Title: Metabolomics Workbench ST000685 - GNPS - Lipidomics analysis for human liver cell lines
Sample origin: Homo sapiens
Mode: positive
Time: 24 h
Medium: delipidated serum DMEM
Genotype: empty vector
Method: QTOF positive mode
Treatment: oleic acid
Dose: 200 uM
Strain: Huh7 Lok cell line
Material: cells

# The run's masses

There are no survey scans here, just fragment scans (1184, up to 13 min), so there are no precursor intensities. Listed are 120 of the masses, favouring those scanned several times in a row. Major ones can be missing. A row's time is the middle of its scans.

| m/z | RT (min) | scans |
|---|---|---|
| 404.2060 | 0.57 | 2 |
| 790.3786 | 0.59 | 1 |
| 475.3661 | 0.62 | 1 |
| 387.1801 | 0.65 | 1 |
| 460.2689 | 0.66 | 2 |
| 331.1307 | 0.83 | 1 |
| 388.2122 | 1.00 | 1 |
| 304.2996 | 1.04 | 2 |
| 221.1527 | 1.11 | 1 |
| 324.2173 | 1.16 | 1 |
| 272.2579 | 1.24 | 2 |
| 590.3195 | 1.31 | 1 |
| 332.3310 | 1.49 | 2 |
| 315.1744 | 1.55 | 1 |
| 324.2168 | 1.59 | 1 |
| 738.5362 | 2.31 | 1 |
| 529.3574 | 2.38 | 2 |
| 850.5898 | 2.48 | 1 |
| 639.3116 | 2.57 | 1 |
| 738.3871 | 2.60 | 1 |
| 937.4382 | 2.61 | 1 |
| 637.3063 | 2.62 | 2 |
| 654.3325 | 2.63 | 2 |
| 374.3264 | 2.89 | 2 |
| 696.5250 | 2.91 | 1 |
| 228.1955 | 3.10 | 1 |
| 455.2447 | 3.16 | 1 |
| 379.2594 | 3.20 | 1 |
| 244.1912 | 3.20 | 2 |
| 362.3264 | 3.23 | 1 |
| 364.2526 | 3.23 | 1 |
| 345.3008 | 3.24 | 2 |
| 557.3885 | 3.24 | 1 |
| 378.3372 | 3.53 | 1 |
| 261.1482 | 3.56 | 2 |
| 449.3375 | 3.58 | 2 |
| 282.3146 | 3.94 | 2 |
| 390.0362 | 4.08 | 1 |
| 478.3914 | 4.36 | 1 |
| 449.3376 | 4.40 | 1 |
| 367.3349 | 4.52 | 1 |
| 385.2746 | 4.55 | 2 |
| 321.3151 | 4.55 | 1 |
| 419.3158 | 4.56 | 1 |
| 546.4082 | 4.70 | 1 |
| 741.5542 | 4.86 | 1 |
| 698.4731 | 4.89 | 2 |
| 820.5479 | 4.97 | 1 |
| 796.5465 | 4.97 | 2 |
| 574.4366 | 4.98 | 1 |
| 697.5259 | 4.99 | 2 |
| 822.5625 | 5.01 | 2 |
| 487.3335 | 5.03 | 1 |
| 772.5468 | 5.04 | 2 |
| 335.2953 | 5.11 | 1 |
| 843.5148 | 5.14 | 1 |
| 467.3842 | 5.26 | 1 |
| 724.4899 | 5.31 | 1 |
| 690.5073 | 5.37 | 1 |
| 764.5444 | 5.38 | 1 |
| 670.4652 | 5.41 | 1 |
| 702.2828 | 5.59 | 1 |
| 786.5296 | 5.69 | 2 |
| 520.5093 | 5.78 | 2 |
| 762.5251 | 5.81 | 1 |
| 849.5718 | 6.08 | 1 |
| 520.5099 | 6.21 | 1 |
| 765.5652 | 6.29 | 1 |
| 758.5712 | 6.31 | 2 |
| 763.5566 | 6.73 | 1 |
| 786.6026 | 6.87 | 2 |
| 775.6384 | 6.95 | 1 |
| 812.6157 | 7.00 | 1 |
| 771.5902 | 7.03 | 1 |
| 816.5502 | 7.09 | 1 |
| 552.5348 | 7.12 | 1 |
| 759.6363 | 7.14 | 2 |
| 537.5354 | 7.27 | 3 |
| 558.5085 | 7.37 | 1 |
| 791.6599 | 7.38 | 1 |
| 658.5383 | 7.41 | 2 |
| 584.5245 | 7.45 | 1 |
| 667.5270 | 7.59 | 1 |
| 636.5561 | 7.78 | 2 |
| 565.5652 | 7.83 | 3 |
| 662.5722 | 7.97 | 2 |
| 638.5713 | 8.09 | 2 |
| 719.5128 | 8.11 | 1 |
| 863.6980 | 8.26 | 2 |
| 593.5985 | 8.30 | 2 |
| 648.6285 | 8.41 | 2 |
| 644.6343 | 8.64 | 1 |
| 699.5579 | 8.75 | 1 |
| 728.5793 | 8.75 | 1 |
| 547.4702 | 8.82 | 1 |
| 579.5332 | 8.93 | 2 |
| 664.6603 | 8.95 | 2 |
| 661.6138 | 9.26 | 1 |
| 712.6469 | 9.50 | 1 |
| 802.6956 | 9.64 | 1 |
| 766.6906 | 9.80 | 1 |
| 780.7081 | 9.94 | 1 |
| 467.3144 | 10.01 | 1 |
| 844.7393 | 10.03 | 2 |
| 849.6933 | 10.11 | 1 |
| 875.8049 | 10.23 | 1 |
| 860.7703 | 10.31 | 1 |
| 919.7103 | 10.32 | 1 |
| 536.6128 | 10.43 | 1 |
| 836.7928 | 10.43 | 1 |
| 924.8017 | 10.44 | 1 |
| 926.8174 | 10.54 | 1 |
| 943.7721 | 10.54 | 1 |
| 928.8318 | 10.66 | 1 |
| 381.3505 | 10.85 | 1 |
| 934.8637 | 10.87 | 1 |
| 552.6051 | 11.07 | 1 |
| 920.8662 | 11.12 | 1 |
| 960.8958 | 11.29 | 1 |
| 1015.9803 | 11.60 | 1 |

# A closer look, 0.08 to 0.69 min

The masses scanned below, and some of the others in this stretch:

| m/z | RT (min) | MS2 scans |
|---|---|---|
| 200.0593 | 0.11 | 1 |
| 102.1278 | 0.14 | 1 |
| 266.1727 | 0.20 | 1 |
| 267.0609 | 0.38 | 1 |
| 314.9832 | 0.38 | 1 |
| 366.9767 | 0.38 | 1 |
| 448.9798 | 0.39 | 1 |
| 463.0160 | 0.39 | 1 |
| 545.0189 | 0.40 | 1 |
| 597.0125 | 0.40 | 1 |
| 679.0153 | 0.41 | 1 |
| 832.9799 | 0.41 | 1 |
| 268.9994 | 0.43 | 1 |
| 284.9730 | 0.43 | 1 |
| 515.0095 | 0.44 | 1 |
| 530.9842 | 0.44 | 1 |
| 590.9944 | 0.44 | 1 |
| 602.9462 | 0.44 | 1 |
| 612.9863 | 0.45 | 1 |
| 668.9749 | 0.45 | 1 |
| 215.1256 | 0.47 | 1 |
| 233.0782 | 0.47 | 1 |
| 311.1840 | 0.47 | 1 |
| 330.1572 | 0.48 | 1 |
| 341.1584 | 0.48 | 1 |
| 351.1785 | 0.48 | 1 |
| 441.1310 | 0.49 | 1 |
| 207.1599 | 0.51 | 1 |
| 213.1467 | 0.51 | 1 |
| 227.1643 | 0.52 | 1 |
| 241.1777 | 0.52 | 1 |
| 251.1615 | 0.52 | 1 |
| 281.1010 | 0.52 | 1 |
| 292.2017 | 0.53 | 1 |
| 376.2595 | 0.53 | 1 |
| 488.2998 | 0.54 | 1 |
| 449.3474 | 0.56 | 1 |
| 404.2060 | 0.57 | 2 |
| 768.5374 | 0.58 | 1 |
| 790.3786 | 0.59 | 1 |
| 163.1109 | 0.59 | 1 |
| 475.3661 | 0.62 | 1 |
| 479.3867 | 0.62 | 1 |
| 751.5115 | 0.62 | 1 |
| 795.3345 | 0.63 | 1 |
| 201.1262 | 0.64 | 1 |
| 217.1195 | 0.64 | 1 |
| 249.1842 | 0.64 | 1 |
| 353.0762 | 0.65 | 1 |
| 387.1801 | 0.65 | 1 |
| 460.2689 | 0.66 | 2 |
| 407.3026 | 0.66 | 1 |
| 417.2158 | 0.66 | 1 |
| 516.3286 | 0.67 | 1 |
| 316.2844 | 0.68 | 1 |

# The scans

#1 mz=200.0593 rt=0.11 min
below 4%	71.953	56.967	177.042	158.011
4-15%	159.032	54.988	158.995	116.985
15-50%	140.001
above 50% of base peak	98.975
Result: Likely calcium adduct ion: CaC7H14NO3+. (p = 0.58)

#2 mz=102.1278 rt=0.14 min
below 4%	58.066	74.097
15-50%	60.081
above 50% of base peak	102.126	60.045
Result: Neutral losses: C3H6 to 60.081. Low-mass fragments fit 60.081 C3H10N+. No formula scored well. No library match.

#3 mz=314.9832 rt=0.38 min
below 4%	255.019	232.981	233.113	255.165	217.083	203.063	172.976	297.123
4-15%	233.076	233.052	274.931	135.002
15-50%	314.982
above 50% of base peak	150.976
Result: Likely inorganic or metal-containing ion. (p = 0.80)

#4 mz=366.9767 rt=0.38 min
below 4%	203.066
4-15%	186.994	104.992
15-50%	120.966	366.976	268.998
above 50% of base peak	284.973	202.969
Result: Likely inorganic or metal-containing ion. (p = 0.80)

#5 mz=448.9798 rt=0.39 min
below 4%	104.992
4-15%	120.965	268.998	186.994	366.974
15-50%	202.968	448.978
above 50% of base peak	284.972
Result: Likely inorganic or metal-containing ion. (p = 0.80)

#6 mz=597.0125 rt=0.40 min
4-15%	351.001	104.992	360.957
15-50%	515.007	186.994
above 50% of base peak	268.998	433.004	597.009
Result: Likely salt cluster ion: C14H21O14Na8+. (p = 0.87)

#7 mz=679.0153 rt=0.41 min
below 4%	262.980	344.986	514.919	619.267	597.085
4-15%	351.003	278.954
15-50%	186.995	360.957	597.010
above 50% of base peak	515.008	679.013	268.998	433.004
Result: Likely salt cluster ion: C16H24O16Na9+. (p = 0.87)

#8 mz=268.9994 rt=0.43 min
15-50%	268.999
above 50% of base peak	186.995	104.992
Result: Likely salt cluster ion: C6H9O6Na4+. (p = 0.97)

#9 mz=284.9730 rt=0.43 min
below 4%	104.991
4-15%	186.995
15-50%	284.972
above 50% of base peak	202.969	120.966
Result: Likely inorganic or metal-containing ion. (p = 0.80)

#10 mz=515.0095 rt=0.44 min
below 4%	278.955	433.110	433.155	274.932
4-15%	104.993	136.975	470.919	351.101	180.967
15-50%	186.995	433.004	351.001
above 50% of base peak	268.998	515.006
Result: Likely salt cluster ion: C12H18O12Na7+. (p = 0.92)

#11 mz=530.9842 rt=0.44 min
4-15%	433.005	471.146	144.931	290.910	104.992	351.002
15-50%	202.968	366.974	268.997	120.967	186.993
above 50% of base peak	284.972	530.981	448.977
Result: Likely inorganic or metal-containing ion. (p = 0.80)

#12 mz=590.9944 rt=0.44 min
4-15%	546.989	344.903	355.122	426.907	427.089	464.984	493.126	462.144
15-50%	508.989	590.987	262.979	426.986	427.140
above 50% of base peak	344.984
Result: Likely inorganic or metal-containing ion. (p = 0.80)

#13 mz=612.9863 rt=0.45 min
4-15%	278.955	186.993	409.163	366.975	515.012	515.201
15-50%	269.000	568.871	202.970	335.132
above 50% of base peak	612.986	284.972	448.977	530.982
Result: Likely inorganic or metal-containing ion. (p = 0.80)

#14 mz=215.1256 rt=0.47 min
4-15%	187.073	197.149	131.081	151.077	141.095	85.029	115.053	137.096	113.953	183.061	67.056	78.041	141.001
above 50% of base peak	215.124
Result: No formula scored well. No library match.

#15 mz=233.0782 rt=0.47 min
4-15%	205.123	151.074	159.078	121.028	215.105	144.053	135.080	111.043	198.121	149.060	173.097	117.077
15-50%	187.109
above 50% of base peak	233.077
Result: Best ion formula, uncertain: C11H14NaO4+.

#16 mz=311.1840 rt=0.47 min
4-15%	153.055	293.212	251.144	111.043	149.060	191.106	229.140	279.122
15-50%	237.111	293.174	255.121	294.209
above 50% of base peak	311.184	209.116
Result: Ion C17H27O5+, likely [M+H]+ of C17H26O5; structure open. (p = 0.84).
Peak formulas, by exact mass: m/z 149.060 C9H9O2+ | m/z 153.055 C8H9O3+ | m/z 191.106 C12H15O2+ | m/z 209.116 C12H17O3+ | m/z 237.111 C13H17O4+ | m/z 255.121 C13H19O5+ | m/z 293.174 C17H25O4+ | m/z 311.184 C17H27O5+ precursor

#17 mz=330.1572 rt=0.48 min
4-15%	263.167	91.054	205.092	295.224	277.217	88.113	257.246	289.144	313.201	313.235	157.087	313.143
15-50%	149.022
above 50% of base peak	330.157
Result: Low-mass fragments fit 91.054 C7H7+, 88.113 C5H14N+. Commonly read as 91.054 (benzyl or tropylium), though other structures fit. No formula scored well. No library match.

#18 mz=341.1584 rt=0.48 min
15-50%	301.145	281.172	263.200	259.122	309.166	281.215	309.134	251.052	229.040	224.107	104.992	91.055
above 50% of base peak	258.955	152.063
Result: Low-mass fragments fit 91.055 C7H7+. Commonly read as 91.055 (benzyl or tropylium), though other structures fit. No formula scored well. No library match.

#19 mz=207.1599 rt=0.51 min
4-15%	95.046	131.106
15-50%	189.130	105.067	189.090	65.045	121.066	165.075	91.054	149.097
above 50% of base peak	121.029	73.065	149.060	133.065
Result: Low-mass fragments fit 73.065 C4H9O+. No formula scored well. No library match.

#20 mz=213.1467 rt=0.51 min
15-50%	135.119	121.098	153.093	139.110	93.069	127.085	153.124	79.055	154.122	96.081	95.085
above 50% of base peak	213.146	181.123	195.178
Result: Neutral losses: C2H4O2 to 153.124. Low-mass fragments fit 95.085 C7H11+, 93.069 C7H9+. No formula scored well. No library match.

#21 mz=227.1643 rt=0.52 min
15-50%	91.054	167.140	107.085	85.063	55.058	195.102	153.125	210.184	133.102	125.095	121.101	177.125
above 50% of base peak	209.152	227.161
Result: Formula candidates: C13H23O3+, score 0.91. Assuming C13H23O3+: peaks explained: 209.152 C13H21O2+, 133.102 C10H13+, 125.095 C8H13O+, 121.101 C9H13+, 107.085 C8H11+, 91.054 C7H7+. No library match.

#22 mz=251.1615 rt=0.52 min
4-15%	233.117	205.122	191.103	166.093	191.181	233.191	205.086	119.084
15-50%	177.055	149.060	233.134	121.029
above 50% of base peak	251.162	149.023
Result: No formula scored well. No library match.

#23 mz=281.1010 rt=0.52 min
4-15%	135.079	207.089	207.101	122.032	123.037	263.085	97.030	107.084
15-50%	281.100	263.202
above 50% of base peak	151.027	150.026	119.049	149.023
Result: Best ion formula, uncertain: C14H17O6+. The call may need more than this one scan.

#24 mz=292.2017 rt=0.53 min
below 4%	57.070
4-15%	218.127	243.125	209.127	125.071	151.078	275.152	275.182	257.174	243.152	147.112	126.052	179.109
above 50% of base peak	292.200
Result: Ion formula C16H26N3O2+; adduct and structure open. Possibly formed in the source.

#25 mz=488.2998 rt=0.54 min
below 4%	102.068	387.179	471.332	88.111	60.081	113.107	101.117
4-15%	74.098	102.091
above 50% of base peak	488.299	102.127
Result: Best ion formula, uncertain: C28H42NO6+. A better scan would help confirm this. (p = 0.63).
Peak formulas, by exact mass: m/z 60.081 C3H10N+ | m/z 102.091 C5H12NO+ | m/z 102.127 C6H16N+ | m/z 387.179 C22H27O6+ | m/z 488.299 C28H42NO6+ precursor

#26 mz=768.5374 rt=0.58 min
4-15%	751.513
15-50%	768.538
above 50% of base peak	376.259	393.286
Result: Tentatively CC(C)(C)C(=O)Nc1cc(NC(=O)C(C)(C)C)cc(NC(=O)C(C)(C)C)c1 (C21H33N3O3, [2M+NH4]+). (p = 0.65). Class: Benzene and substituted derivatives. Another ion of the same compound would help confirm this.
Peak formulas, by exact mass: m/z 376.259 C21H34N3O3+ | m/z 393.286 C21H37N4O3+ | m/z 751.513 C42H67N6O6+ | m/z 768.538 C42H70N7O6+ precursor

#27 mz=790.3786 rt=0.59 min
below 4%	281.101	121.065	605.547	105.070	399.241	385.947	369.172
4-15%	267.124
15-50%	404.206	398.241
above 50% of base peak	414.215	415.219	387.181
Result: Ion C44H56NO12+, likely [2M+NH4]+ of C22H26O6; structure open. Another ion of the same compound would help confirm this. (p = 0.77).
Peak formulas, by exact mass: m/z 267.124 C14H19O5+ | m/z 387.181 C22H27O6+ | m/z 404.206 C22H30NO6+

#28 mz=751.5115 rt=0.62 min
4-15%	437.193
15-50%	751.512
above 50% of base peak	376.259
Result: Elutes with scan 26, and the two masses fit one molecule, C21H33N3O3, as [2M+NH4]+ there and [2M+H]+ here. Tentatively CC(C)(C)C(=O)Nc1cc(NC(=O)C(C)(C)C)cc(NC(=O)C(C)(C)C)c1 (C21H33N3O3, [2M+H]+). Another ion of the same compound would help confirm this. (p = 0.57).
Peak formulas, by exact mass: m/z 376.259 C21H34N3O3+ | m/z 751.512 C42H67N6O6+ precursor

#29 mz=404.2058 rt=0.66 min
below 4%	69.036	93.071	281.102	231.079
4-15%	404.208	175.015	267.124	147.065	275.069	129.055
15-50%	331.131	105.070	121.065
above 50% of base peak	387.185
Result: Elutes with scan 27, and together they fit one molecule, C22H26O6, as [2M+NH4]+ there and [M+NH4]+ here. The ion is then C22H30NO6+.

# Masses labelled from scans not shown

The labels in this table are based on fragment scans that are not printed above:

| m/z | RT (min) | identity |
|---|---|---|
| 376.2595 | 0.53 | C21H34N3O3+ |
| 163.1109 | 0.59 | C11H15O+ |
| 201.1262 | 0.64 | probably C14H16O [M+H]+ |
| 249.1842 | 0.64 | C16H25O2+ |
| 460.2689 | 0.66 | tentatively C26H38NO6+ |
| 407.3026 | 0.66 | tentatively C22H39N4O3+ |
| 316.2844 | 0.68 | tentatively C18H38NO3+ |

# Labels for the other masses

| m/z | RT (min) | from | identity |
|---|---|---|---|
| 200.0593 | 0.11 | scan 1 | probably a calcium adduct ion |
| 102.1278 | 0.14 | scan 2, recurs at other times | no label (perhaps background, or a peak's tail) |
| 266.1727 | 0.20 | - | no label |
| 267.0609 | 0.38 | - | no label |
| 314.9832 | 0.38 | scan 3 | probably an inorganic or metal-containing ion |
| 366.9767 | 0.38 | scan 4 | probably an inorganic or metal-containing ion |
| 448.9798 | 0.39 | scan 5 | probably an inorganic or metal-containing ion |
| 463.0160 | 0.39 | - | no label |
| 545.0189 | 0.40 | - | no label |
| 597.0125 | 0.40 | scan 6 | probably a salt cluster ion |
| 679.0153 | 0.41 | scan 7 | probably a salt cluster ion |
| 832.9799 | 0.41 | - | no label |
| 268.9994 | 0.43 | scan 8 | probably a salt cluster ion |
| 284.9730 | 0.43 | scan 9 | probably an inorganic or metal-containing ion |
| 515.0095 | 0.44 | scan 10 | probably a salt cluster ion |
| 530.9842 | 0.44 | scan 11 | probably an inorganic or metal-containing ion |
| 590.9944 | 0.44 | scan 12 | probably an inorganic or metal-containing ion |
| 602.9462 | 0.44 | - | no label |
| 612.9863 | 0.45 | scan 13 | probably an inorganic or metal-containing ion |
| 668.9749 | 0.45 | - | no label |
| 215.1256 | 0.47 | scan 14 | no label |
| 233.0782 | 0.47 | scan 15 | tentatively C11H14NaO4+ |
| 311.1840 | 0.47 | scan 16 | probably C17H26O5 [M+H]+ |
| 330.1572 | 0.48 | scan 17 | no label |
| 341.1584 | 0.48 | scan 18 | no label |
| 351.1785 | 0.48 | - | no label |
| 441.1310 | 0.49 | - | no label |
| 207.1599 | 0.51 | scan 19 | no label |
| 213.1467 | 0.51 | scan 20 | no label |
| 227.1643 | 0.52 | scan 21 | no label |
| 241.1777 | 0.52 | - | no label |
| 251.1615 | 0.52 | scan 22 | no label |
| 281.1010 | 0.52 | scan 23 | tentatively C14H17O6+ |
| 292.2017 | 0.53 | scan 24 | probably C16H26N3O2+ |
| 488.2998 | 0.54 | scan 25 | tentatively C28H42NO6+ |
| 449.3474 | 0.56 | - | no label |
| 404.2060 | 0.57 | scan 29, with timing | probably [M+NH4]+ of the molecule that gives 790.3786 (C22H26O6) |
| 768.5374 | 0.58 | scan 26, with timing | probably [2M+NH4]+ of the molecule that gives 751.5115 (C21H33N3O3), usually a lab contaminant |
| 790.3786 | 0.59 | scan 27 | probably C22H26O6 [2M+NH4]+ |
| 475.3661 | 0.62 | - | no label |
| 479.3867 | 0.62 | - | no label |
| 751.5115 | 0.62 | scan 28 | tentatively CC(C)(C)C(=O)Nc1cc(NC(=O)C(C)(C)C)cc(NC(=O)C(C)(C)C)c1, C21H33N3O3 [2M+H]+, usually a lab contaminant |
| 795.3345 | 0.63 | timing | probably [2M+Na]+ of the molecule that gives 790.3786 (C22H26O6) |
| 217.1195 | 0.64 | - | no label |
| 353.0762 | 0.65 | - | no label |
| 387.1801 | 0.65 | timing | probably [M+H]+ of the molecule that gives 790.3786 (C22H26O6) |
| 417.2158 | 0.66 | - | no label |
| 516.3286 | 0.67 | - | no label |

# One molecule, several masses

- At 0.59 min, 4 masses probably come from one molecule, C22H26O6: 790.3786 [2M+NH4]+, 387.1801 [M+H]+, 404.2060 [M+NH4]+ and 795.3345 [2M+Na]+.
- At 0.62 min, 2 masses probably come from one molecule, tentatively CC(C)(C)C(=O)Nc1cc(NC(=O)C(C)(C)C)cc(NC(=O)C(C)(C)C)c1 (C21H33N3O3), usually a lab contaminant: 751.5115 [2M+H]+ and 768.5374 [2M+NH4]+.